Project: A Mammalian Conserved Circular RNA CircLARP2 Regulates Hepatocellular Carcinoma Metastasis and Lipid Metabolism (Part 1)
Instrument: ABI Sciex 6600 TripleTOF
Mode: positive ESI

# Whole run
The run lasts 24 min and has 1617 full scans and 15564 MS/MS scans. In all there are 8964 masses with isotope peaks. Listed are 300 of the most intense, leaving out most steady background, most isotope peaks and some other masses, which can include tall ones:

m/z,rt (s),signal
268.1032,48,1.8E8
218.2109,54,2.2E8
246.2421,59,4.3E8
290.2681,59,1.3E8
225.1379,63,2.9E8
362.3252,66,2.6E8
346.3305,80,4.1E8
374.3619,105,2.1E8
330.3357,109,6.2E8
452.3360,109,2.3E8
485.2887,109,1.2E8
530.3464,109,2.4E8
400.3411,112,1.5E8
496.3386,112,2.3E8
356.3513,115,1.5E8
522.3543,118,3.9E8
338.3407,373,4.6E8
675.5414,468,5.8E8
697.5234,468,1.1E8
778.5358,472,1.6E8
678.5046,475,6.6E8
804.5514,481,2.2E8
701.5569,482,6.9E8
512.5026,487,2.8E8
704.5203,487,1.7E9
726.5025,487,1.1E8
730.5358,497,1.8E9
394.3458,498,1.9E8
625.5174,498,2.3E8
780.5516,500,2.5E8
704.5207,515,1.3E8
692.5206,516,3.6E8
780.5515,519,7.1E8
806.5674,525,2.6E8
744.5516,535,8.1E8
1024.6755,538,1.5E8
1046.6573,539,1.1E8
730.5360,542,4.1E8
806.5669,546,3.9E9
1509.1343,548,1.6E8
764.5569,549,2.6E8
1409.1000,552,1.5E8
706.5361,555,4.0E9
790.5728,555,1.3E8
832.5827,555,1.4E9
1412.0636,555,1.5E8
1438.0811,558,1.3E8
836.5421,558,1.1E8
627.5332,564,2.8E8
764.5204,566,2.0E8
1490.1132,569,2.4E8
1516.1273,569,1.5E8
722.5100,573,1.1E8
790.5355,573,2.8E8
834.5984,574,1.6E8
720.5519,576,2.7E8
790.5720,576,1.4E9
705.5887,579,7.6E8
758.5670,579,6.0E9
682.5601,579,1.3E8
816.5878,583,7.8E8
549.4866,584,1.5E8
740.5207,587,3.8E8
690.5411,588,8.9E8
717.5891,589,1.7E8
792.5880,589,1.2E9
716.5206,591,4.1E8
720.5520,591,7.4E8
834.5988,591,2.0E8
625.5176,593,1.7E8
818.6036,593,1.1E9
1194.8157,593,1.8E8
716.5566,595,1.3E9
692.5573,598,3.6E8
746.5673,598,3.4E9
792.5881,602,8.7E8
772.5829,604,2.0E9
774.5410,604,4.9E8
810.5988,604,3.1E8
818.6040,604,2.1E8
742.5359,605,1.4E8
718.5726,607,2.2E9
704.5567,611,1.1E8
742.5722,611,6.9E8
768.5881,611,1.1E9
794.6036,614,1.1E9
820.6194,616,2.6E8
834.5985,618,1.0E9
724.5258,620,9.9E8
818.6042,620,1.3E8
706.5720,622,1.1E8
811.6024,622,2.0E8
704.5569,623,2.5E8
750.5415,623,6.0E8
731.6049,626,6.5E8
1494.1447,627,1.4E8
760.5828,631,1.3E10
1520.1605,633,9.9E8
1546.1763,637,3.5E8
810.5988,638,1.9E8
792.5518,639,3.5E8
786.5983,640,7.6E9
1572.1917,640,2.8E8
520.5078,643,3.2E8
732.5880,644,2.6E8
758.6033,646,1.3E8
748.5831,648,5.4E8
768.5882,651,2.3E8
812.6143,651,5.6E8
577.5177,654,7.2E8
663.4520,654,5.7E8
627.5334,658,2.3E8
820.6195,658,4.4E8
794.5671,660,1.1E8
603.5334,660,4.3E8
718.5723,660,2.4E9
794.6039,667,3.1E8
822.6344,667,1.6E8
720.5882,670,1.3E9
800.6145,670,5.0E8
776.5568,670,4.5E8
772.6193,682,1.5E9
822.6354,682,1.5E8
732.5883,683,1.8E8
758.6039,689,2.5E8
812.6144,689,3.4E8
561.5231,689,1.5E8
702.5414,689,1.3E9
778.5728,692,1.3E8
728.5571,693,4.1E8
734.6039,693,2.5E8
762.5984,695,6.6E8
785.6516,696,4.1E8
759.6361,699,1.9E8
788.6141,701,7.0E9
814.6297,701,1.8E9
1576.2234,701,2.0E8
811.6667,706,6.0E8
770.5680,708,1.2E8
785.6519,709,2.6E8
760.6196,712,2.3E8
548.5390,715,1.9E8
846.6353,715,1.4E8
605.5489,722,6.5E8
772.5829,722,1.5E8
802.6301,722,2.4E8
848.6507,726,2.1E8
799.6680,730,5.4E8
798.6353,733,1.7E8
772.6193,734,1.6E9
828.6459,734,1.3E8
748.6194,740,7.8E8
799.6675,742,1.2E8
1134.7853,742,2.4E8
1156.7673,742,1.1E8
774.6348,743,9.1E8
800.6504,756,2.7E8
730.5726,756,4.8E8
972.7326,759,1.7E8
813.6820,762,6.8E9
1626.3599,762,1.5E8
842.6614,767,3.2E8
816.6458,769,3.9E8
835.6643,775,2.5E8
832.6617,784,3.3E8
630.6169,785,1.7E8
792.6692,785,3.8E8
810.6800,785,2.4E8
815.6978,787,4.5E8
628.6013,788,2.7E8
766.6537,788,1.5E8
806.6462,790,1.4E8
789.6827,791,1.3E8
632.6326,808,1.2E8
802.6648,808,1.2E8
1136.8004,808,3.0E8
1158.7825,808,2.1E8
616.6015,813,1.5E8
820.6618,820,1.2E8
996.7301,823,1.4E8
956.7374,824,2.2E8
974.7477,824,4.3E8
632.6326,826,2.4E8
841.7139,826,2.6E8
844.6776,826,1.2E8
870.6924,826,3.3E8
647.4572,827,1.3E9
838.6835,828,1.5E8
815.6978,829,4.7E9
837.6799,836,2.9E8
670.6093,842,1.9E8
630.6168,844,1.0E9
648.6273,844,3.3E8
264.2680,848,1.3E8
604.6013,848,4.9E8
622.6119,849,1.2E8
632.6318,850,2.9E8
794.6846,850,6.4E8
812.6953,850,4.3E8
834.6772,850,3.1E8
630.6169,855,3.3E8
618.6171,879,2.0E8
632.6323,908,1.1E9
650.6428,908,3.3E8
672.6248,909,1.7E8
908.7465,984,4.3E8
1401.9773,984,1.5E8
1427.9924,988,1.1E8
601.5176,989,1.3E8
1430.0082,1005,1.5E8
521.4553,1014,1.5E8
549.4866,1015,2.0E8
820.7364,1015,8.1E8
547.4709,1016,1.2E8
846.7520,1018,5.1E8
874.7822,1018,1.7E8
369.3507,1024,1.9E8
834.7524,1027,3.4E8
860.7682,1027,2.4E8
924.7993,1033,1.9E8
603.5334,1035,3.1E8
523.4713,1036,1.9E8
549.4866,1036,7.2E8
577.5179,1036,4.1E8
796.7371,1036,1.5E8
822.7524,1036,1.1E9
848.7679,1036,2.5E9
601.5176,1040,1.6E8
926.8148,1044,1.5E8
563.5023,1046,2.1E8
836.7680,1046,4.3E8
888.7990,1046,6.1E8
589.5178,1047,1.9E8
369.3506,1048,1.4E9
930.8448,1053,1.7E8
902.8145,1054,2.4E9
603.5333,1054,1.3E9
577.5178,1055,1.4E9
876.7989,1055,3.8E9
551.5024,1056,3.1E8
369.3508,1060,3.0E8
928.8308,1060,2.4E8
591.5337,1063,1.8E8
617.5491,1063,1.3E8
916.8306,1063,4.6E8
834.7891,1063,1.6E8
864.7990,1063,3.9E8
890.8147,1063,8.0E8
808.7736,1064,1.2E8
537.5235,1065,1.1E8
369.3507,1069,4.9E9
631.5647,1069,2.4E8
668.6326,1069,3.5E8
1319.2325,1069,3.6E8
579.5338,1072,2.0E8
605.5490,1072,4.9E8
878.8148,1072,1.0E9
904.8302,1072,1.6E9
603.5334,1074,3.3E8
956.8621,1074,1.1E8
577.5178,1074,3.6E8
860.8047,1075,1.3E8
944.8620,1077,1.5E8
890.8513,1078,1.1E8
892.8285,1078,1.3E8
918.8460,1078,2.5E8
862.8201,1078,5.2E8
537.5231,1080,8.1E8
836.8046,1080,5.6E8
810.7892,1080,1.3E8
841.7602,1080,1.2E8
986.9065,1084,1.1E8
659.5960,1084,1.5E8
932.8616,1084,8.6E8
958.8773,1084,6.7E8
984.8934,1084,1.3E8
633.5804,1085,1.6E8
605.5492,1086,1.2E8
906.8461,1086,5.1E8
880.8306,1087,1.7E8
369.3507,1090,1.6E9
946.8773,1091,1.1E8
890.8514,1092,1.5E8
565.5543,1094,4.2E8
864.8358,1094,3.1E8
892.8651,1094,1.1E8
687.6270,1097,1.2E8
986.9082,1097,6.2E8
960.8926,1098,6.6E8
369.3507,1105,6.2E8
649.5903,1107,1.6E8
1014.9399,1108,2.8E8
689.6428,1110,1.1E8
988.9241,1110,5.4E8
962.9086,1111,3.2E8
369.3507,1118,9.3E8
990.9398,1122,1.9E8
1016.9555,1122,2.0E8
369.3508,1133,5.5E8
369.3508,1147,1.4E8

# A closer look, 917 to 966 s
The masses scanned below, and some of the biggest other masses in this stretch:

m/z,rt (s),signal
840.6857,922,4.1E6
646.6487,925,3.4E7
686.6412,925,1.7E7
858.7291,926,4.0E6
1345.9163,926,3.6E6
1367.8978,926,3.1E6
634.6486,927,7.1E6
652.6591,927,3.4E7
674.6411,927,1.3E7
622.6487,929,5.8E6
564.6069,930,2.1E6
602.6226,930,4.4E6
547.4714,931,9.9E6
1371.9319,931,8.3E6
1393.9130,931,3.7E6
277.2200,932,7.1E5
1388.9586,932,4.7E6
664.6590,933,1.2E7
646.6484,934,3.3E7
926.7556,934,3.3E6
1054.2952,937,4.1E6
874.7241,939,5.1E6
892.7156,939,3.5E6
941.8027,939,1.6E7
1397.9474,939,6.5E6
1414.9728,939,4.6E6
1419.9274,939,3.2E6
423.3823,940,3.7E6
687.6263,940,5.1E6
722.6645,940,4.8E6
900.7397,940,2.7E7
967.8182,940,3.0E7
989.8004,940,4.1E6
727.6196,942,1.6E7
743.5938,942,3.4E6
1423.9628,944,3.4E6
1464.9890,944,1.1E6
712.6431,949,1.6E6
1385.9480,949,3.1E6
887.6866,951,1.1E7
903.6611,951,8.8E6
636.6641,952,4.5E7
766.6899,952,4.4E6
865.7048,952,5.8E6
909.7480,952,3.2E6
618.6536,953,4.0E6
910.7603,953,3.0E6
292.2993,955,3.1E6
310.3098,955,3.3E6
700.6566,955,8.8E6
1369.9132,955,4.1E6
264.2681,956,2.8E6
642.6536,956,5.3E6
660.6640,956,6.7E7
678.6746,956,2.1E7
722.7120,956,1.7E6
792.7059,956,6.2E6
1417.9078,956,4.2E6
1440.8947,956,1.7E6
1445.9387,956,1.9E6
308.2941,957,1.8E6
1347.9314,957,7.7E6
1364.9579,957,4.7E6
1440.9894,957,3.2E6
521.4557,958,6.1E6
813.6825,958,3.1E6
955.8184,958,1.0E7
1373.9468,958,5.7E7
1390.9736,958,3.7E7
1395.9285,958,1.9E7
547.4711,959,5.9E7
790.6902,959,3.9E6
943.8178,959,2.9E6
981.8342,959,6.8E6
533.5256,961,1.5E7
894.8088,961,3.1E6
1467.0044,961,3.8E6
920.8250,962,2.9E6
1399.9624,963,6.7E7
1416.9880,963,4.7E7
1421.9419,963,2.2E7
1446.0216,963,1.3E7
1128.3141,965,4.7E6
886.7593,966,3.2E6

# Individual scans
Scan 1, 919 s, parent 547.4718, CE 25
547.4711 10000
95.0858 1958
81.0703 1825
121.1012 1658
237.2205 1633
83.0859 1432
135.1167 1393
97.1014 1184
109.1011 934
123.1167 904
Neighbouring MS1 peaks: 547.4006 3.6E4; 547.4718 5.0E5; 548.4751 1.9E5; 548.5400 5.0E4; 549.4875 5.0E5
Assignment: Tentative composition C35H63O4+.
Peak assignments: 547.4711 C35H63O4+ precursor; 135.1167 C10H15+; 123.1167 C9H15+; 121.1012 C9H13+; 109.1011 C8H13+; 97.1014 C7H13+; 95.0858 C7H11+; 83.0859 C6H11+; 81.0703 C6H9+

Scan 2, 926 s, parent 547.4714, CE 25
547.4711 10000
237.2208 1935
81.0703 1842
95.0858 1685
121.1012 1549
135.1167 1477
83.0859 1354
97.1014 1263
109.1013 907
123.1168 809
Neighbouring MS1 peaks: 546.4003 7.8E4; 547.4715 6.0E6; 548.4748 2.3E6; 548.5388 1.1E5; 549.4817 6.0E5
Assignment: Composition C35H63O4+; not identified further. Confidence 0.99. Likely class: Glycerolipids.
Peak assignments: 547.4711 C35H63O4+ precursor; 237.2208 C16H29O+; 135.1167 C10H15+; 123.1168 C9H15+; 121.1012 C9H13+; 109.1013 C8H13+; 97.1014 C7H13+; 95.0858 C7H11+; 83.0859 C6H11+; 81.0703 C6H9+

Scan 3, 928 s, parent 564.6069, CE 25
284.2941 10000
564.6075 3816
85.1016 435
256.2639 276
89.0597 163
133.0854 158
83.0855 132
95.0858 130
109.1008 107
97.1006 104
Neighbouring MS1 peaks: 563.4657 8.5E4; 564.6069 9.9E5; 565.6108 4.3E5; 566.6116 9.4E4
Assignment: Tentative composition C38H78NO+. Confidence 0.59.
Peak assignments: 564.6075 C38H78NO+ precursor; 284.2941 C18H38NO+; 85.1016 C6H13+
Chance of each structure for C38H77NO [M+H]+: CCCCCCCCCCCCCCCCCCCCNC(=O)CCCCCCCCCCCCCCCCC (in silico) 10%; other 90%

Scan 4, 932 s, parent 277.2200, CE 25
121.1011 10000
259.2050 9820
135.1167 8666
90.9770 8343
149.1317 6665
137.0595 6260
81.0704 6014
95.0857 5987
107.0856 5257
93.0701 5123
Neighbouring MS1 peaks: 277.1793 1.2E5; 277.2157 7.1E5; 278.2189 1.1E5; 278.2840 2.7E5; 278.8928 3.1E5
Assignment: No annotation.

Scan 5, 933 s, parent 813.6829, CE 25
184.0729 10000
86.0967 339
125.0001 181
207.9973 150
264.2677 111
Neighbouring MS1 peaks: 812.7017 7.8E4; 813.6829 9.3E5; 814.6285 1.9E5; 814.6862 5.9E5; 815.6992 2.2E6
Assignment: [M+H]+ of SM 42:2;O2, C47H93N2O6P (rule-based lipid annotation).
Peak assignments: 184.0729 C5H15NO4P+

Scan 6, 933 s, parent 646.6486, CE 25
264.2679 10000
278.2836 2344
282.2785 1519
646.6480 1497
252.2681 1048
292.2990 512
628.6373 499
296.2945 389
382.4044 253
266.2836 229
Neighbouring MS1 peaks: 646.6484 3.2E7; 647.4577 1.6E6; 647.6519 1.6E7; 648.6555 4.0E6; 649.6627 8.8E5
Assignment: Composition C43H84NO2+; not identified further. Confidence 0.99. Likely class: Sphingolipids.
Peak assignments: 646.6480 C43H84NO2+ precursor; 282.2785 C18H36NO+; 278.2836 C19H36N+; 264.2679 C18H34N+; 252.2681 C17H34N+

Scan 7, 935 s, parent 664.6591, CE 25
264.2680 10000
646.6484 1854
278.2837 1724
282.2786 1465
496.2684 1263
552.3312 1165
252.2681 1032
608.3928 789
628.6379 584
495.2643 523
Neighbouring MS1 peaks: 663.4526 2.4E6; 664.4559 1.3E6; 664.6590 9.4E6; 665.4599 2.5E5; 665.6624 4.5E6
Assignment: ceramide; Cer 18:1;O2/25:0; C43H85NO3; [M+H]+. Double-bond positions are not determined.
Peak assignments: 646.6484 C43H84NO2+ (H2O lost); 628.6379 C43H82NO+ (2 H2O lost); 282.2786 C18H36NO+; 278.2837 C19H36N+; 264.2680 C18H34N+; 252.2681 C17H34N+

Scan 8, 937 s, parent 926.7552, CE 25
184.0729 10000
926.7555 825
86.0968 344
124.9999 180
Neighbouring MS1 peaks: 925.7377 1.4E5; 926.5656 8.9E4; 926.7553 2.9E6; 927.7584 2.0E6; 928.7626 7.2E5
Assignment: Lipid PC 46:2 (C54H104NO8P, [M+H]+); chains and positions are not fixed. Confidence 1.00.
Peak assignments: 926.7555 C54H105NO8P+ precursor; 184.0729 C5H15NO4P+

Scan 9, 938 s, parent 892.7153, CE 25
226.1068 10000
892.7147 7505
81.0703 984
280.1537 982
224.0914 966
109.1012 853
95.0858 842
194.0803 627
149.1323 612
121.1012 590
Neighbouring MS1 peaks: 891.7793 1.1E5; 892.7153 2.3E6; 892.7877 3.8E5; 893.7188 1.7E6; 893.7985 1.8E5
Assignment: Fragments with one fitting formula: 149.1323 C11H17+, 121.1012 C9H13+, 109.1012 C8H13+, 95.0858 C7H11+, 81.0703 C6H9+.

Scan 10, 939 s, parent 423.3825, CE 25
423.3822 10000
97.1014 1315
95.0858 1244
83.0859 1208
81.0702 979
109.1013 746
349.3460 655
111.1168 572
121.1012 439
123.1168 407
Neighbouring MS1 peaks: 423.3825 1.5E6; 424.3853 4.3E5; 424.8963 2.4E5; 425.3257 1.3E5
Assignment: Composition C27H51O3+; not identified further. Confidence 1.00. Likely class: Glycerolipids.
Peak assignments: 423.3822 C27H51O3+ precursor; 349.3460 C24H45O+ (C3H6O2 lost); 123.1168 C9H15+; 121.1012 C9H13+; 111.1168 C8H15+; 109.1013 C8H13+; 97.1014 C7H13+; 95.0858 C7H11+; 83.0859 C6H11+; 81.0702 C6H9+

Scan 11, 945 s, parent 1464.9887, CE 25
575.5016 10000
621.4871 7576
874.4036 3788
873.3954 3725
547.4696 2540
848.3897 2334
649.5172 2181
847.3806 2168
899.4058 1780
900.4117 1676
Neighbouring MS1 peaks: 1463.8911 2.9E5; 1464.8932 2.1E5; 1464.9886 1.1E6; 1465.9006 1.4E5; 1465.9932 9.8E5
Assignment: Tentative composition C81H144NO17P2+. Some main peaks are unassigned, so the spectrum may be mixed.

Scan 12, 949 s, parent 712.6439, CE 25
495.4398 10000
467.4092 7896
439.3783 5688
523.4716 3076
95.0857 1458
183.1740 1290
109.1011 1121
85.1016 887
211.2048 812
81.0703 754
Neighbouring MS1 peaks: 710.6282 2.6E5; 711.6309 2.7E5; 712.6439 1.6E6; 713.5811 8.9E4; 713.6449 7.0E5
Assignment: Lipid: TG 40:0 (C43H82O6, [M+NH4]+). Sum composition; the individual chains are not resolved.
Peak assignments: 523.4716 C33H63O4+; 495.4398 C31H59O4+; 467.4092 C29H55O4+; 439.3783 C27H51O4+; 183.1740 C12H23O+; 109.1011 C8H13+; 95.0857 C7H11+; 85.1016 C6H13+; 81.0703 C6H9+

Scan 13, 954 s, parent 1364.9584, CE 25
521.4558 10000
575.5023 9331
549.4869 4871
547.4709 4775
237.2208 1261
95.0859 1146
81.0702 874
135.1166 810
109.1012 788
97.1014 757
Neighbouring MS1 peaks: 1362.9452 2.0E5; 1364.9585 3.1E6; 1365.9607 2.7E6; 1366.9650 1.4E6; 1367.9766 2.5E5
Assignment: Tentative composition C73H140NO17P2+. This ion alone may not settle the call. Some main peaks are unassigned, so the spectrum may be mixed.

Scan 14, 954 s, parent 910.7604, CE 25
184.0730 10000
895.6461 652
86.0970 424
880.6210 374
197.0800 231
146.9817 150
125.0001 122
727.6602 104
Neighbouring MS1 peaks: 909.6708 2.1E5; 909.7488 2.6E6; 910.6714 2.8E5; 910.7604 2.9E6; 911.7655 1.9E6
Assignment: Tentatively the lipid PC O-46:3 (C54H104NO7P, [M+H]+). Confidence 0.64.
Peak assignments: 184.0730 C5H15NO4P+; 86.0970 C5H12N+

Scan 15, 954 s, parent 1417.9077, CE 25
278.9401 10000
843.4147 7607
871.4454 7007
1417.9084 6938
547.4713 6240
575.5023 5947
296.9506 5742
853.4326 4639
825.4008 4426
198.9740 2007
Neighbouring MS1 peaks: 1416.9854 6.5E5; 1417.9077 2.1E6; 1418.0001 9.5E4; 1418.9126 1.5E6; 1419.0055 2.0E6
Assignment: Tentative composition C77H136NaO17P2+. Some main peaks are unassigned, so the spectrum may be mixed.

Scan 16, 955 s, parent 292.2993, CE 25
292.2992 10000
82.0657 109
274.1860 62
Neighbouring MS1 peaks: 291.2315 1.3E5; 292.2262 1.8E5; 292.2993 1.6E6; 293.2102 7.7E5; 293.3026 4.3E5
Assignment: Tentative composition C20H38N+. Confidence 0.55.
Peak assignments: 292.2992 C20H38N+ precursor; 82.0657 C5H8N+

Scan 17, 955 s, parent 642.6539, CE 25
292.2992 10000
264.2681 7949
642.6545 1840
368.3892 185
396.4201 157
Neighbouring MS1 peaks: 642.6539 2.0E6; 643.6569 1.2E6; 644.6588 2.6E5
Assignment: Tentatively the lipid Cer 44:1;O2 (C44H87NO3, [M+H-2H2O]+). This ion alone may not settle the call. Confidence 0.54.
Peak assignments: 642.6545 C44H84NO+ precursor; 292.2992 C20H38N+; 264.2681 C18H34N+

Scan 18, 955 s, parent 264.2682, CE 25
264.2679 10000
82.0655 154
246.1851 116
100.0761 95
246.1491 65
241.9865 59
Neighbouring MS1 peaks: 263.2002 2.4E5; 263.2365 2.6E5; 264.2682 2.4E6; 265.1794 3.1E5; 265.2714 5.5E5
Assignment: Appears at about the same time as scan 17, whose fragments include this mass, so it may be a piece broken off in the ion source. Without that clue: Composition C18H34N+; not identified further. A better scan would help confirm this.

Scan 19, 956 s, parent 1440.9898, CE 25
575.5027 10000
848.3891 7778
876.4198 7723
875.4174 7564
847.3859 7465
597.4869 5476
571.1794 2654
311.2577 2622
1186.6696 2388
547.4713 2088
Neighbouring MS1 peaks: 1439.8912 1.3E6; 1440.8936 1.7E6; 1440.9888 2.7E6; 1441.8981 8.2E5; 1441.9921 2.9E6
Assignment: Tentative composition C79H144NO17P2+. A better scan would help confirm this. Some main peaks are unassigned, so the spectrum may be mixed.

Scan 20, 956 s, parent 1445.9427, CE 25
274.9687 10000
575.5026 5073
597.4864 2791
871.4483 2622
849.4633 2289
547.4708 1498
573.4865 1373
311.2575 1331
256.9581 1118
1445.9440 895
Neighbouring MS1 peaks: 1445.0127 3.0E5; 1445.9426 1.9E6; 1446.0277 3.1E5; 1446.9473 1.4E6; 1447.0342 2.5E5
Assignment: Tentative composition C79H140NaO17P2+. This ion alone may not settle the call. Some main peaks are unassigned, so the spectrum may be mixed.

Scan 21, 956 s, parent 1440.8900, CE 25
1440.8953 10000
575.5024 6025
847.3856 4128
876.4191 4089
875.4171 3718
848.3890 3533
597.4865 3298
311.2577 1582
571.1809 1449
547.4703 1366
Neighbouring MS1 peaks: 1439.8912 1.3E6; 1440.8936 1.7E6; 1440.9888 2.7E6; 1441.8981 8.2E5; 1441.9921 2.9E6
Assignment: No confident match or formula. The spectrum may be mixed.

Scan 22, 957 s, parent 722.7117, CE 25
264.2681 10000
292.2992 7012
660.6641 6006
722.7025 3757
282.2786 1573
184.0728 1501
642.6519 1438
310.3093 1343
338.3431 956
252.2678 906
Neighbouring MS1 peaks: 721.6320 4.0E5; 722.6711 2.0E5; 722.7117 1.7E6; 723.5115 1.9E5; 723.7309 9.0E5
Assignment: Candidate ion formulas, none certain: C45H92N3O3+ 0.22.

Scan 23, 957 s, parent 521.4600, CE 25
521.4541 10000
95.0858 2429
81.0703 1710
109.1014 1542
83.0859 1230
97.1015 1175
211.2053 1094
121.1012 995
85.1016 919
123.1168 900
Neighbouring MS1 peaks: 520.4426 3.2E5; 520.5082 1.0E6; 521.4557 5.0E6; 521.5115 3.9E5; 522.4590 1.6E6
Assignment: Fragments with one fitting formula: 123.1168 C9H15+, 121.1012 C9H13+, 109.1014 C8H13+, 97.1015 C7H13+, 95.0858 C7H11+, 85.1016 C6H13+, 83.0859 C6H11+, 81.0703 C6H9+.

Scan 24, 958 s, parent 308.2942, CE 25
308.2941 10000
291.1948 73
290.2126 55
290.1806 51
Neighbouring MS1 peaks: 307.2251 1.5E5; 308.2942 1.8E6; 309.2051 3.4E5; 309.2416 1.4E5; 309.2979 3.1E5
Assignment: Tentative composition C20H38NO+.

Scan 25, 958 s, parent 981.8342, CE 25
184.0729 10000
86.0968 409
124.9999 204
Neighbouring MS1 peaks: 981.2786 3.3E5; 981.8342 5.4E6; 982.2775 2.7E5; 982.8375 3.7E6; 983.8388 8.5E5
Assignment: C58H114N2O7P+; most likely C58H110NO7P as [M+NH4]+. No structure assigned. Confidence 0.88.
Peak assignments: 184.0729 C5H15NO4P+; 86.0968 C5H12N+

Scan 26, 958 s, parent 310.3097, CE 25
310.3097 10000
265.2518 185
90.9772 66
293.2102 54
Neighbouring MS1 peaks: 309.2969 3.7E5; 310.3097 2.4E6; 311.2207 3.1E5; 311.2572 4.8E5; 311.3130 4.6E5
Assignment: Tentative composition C20H40NO+.

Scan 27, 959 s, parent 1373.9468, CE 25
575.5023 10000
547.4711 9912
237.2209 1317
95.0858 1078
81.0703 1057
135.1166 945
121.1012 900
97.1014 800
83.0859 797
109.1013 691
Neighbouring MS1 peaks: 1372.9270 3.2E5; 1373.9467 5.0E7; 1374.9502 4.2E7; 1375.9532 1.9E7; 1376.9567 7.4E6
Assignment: Composition C75H139O17P2+; not identified further. Some main peaks are unassigned, so the spectrum may be mixed.

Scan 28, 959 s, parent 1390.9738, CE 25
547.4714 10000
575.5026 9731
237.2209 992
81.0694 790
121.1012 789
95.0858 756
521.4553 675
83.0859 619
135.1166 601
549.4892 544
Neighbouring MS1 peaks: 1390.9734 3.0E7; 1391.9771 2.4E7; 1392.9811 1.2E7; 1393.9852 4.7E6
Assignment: Comes out with scan 27, and together they fit one molecule, C75H138O17P2, as [M+H]+ there and [M+NH4]+ here. That would make the ion C75H142NO17P2+.

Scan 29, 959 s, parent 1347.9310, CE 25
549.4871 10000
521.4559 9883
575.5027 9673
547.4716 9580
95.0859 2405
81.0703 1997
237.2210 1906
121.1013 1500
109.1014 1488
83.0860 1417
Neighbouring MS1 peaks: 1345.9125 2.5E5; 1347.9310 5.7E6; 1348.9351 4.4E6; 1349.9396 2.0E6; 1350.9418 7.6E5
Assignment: Appears at about the same time as scan 13, and together they fit one molecule, C73H136O17P2, as [M+NH4]+ there and [M+H]+ here. So this ion is probably C73H137O17P2+.

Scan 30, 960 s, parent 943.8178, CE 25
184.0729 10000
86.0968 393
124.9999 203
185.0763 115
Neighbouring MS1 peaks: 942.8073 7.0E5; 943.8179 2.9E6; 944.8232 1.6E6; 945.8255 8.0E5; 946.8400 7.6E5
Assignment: Tentative composition C55H112N2O7P+. Confidence 0.56.
Peak assignments: 184.0729 C5H15NO4P+

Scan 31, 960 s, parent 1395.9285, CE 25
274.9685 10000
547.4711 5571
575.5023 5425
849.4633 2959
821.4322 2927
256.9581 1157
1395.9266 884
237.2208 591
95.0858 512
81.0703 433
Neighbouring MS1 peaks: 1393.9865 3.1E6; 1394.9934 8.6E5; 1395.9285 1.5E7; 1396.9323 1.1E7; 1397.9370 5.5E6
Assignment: Comes out with scan 27, and together they fit one molecule, C75H138O17P2, as [M+H]+ there and [M+Na]+ here. The ion is then C75H138NaO17P2+.

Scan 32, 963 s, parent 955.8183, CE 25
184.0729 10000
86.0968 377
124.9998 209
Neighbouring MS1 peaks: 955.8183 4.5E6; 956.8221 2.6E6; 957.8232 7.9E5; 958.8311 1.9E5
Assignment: C56H112N2O7P+; most likely C56H108NO7P as [M+NH4]+. No structure assigned. Confidence 0.86.
Peak assignments: 184.0729 C5H15NO4P+

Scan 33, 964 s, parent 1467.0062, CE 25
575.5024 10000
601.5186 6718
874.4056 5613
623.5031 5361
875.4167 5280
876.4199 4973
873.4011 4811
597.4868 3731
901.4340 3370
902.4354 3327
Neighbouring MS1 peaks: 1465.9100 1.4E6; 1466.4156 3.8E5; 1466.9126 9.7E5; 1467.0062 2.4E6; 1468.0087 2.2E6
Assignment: Tentative composition C81H146NO17P2+. Some main peaks are unassigned, so the spectrum may be mixed.

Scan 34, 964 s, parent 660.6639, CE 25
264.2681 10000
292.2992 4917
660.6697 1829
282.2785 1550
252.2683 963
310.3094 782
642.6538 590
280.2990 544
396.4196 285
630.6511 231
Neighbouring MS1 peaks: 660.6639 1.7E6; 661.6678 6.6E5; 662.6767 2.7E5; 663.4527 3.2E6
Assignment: Appears at about the same time as scan 17, and the two masses fit one molecule, C44H87NO3, as [M+H-2H2O]+ there and [M+H-H2O]+ here. Cer 44:1;O2, C44H87NO3, [M+H-H2O]+; ceramide by its class-specific fragments. Only the total of carbons and double bonds is known.
Peak assignments: 660.6697 C44H86NO2+ precursor; 642.6538 C44H84NO+ (H2O lost); 292.2992 C20H38N+; 282.2785 C18H36NO+; 264.2681 C18H34N+; 252.2683 C17H34N+

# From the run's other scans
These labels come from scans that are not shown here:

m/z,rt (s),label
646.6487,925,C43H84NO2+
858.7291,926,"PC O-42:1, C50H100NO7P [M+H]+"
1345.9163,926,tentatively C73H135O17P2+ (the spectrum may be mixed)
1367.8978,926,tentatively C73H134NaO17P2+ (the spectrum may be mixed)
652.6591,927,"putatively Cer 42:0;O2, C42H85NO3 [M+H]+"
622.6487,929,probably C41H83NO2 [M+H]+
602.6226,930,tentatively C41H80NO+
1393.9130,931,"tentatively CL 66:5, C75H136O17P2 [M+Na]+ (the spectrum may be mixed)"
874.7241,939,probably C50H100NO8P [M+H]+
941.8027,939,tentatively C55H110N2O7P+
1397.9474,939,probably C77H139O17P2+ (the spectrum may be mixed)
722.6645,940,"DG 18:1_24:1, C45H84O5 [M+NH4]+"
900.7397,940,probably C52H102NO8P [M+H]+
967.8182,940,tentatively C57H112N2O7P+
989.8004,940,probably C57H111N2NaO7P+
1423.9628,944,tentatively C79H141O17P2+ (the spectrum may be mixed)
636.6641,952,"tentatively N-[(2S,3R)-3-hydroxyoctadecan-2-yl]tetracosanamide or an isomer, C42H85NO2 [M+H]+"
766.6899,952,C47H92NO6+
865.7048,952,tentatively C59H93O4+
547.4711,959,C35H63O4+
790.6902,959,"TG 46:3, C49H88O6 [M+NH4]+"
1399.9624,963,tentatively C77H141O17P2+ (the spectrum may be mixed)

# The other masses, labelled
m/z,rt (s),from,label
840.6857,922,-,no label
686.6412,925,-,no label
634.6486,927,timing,probably [M+H-H2O]+ of the molecule that gives 652.6591 (putatively Cer 42:0;O2)
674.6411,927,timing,probably [M+Na]+ of the molecule that gives 652.6591 (putatively Cer 42:0;O2)
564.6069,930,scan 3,tentatively C38H78NO+
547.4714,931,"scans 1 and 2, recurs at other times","tentatively C35H63O4+ (perhaps background, or a peak's tail)"
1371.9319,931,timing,probably [M+H]+ of the molecule that gives 1393.9130 (tentatively CL 66:5)
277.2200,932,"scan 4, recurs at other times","no label (perhaps background, or a peak's tail)"
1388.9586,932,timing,probably [M+NH4]+ of the molecule that gives 1393.9130 (tentatively CL 66:5)
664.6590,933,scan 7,"Cer 18:1;O2/25:0, C43H85NO3 [M+H]+"
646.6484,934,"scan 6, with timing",probably [M+H-H2O]+ of the molecule that gives 664.6590 (Cer 18:1;O2/25:0)
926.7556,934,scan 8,"PC 46:2, C54H104NO8P [M+H]+"
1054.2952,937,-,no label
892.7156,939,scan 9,no label
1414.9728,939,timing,probably [M+NH4]+ of the molecule that gives 1397.9474 (C77H138O17P2)
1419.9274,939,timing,probably [M+Na]+ of the molecule that gives 1397.9474 (C77H138O17P2)
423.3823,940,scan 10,C27H51O3+
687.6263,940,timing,probably [M+H-H2O]+ of the molecule that gives 722.6645 (DG 18:1_24:1)
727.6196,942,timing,probably [M+Na]+ of the molecule that gives 722.6645 (DG 18:1_24:1)
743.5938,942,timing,probably [M+K]+ of the molecule that gives 722.6645 (DG 18:1_24:1)
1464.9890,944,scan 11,tentatively C81H144NO17P2+ (the spectrum may be mixed)
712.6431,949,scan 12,"TG 40:0, C43H82O6 [M+NH4]+"
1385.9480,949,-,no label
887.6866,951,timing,probably [M+Na]+ of the molecule that gives 865.7048 (tentatively C59H92O4)
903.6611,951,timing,probably [M+K]+ of the molecule that gives 865.7048 (tentatively C59H92O4)
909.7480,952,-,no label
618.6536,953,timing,probably [M+H-H2O]+ of the molecule that gives 636.6641 (C42H85NO2)
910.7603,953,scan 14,"tentatively PC O-46:3, C54H104NO7P [M+H]+"
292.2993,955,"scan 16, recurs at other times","tentatively C20H38N+ (perhaps background, or a peak's tail)"
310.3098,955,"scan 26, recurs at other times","tentatively C20H40NO+ (perhaps background, or a peak's tail)"
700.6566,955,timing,probably [M+Na]+ of the molecule that gives 660.6640 (Cer 44:1;O2)
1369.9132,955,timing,probably [M+Na]+ of the molecule that gives 1347.9314 (tentatively C73H136O17P2)
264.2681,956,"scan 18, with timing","C18H34N+, probably an in-source fragment of the molecule that gives 660.6640 (Cer 44:1;O2)"
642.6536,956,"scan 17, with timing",probably [M+H-2H2O]+ of the molecule that gives 660.6640 (Cer 44:1;O2)
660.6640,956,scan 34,"Cer 44:1;O2, C44H87NO3 [M+H-H2O]+"
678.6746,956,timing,probably [M+H]+ of the molecule that gives 660.6640 (Cer 44:1;O2)
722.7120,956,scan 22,no label
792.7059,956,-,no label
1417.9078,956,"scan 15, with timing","tentatively C77H136NaO17P2+ (the spectrum may be mixed), though it may just be [M+2Na-H]+ of the molecule that gives 1395.9285 (C75H138O17P2)"
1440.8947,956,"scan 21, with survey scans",probably an isotope peak of 1439.8977
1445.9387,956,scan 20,tentatively C79H140NaO17P2+ (the spectrum may be mixed)
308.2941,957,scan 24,tentatively C20H38NO+
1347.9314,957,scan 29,"tentatively C73H137O17P2+ (the spectrum may be mixed), which with 1369.9132 and 1364.9579 fits [M+H]+ of C73H136O17P2"
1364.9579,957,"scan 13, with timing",probably [M+NH4]+ of the molecule that gives 1347.9314 (tentatively C73H136O17P2)
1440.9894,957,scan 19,tentatively C79H144NO17P2+ (the spectrum may be mixed)
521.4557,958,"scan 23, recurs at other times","no label (perhaps background, or a peak's tail)"
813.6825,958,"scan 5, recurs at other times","SM 42:2;O2, C47H93N2O6P [M+H]+ (perhaps background, or a peak's tail)"
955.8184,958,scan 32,probably C56H108NO7P [M+NH4]+
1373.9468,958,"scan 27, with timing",probably [M+H]+ of the molecule that gives 1395.9285 (C75H138O17P2)
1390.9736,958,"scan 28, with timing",probably [M+NH4]+ of the molecule that gives 1395.9285 (C75H138O17P2)
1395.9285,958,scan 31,probably C75H138O17P2 [M+Na]+ (the spectrum may be mixed)
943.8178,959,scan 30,tentatively C55H112N2O7P+
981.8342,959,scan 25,probably C58H110NO7P [M+NH4]+
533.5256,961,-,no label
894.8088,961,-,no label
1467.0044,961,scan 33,tentatively C81H146NO17P2+ (the spectrum may be mixed)
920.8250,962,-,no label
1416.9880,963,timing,probably [M+NH4]+ of the molecule that gives 1399.9624 (tentatively C77H140O17P2)
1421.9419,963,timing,probably [M+Na]+ of the molecule that gives 1399.9624 (tentatively C77H140O17P2)
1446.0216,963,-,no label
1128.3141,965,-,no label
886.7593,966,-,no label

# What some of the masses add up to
- At 927 s, 3 masses probably come from one molecule, putatively Cer 42:0;O2 (C42H85NO3): 652.6591 [M+H]+, 674.6411 [M+Na]+ and 634.6486 [M+H-H2O]+.
- At 931 s, 3 masses probably come from one molecule, tentatively CL 66:5 (C75H136O17P2): 1393.9130 [M+Na]+, 1371.9319 [M+H]+ and 1388.9586 [M+NH4]+.
- At 933 s, 2 masses probably come from one molecule, Cer 18:1;O2/25:0 (C43H85NO3): 664.6590 [M+H]+ and 646.6484 [M+H-H2O]+.
- At 939 s, 3 masses probably come from one molecule, C77H138O17P2: 1397.9474 [M+H]+, 1419.9274 [M+Na]+ and 1414.9728 [M+NH4]+.
- At 940 s, 4 masses probably come from one molecule, DG 18:1_24:1 (C45H84O5): 722.6645 [M+NH4]+, 727.6196 [M+Na]+, 743.5938 [M+K]+ and 687.6263 [M+H-H2O]+.
- At 952 s, 2 masses probably come from one molecule, tentatively N-[(2S,3R)-3-hydroxyoctadecan-2-yl]tetracosanamide or an isomer (C42H85NO2): 636.6641 [M+H]+ and 618.6536 [M+H-H2O]+.
- At 952 s, 3 masses probably come from one molecule, C59H92O4: 865.7048 [M+H]+, 887.6866 [M+Na]+ and 903.6611 [M+K]+.
- At 956 s, 5 masses probably come from one molecule, Cer 44:1;O2 (C44H87NO3): 660.6640 [M+H-H2O]+, 678.6746 [M+H]+, 700.6566 [M+Na]+, 642.6536 [M+H-2H2O]+ and 264.2681 fragment.
- At 957 s, 3 masses probably come from one molecule, C73H136O17P2: 1347.9314 [M+H]+, 1369.9132 [M+Na]+ and 1364.9579 [M+NH4]+.
- At 958 s, 3 masses probably come from one molecule, C75H138O17P2: 1395.9285 [M+Na]+, 1373.9468 [M+H]+ and 1390.9736 [M+NH4]+.
- At 963 s, 3 masses probably come from one molecule, C77H140O17P2: 1399.9624 [M+H]+, 1421.9419 [M+Na]+ and 1416.9880 [M+NH4]+.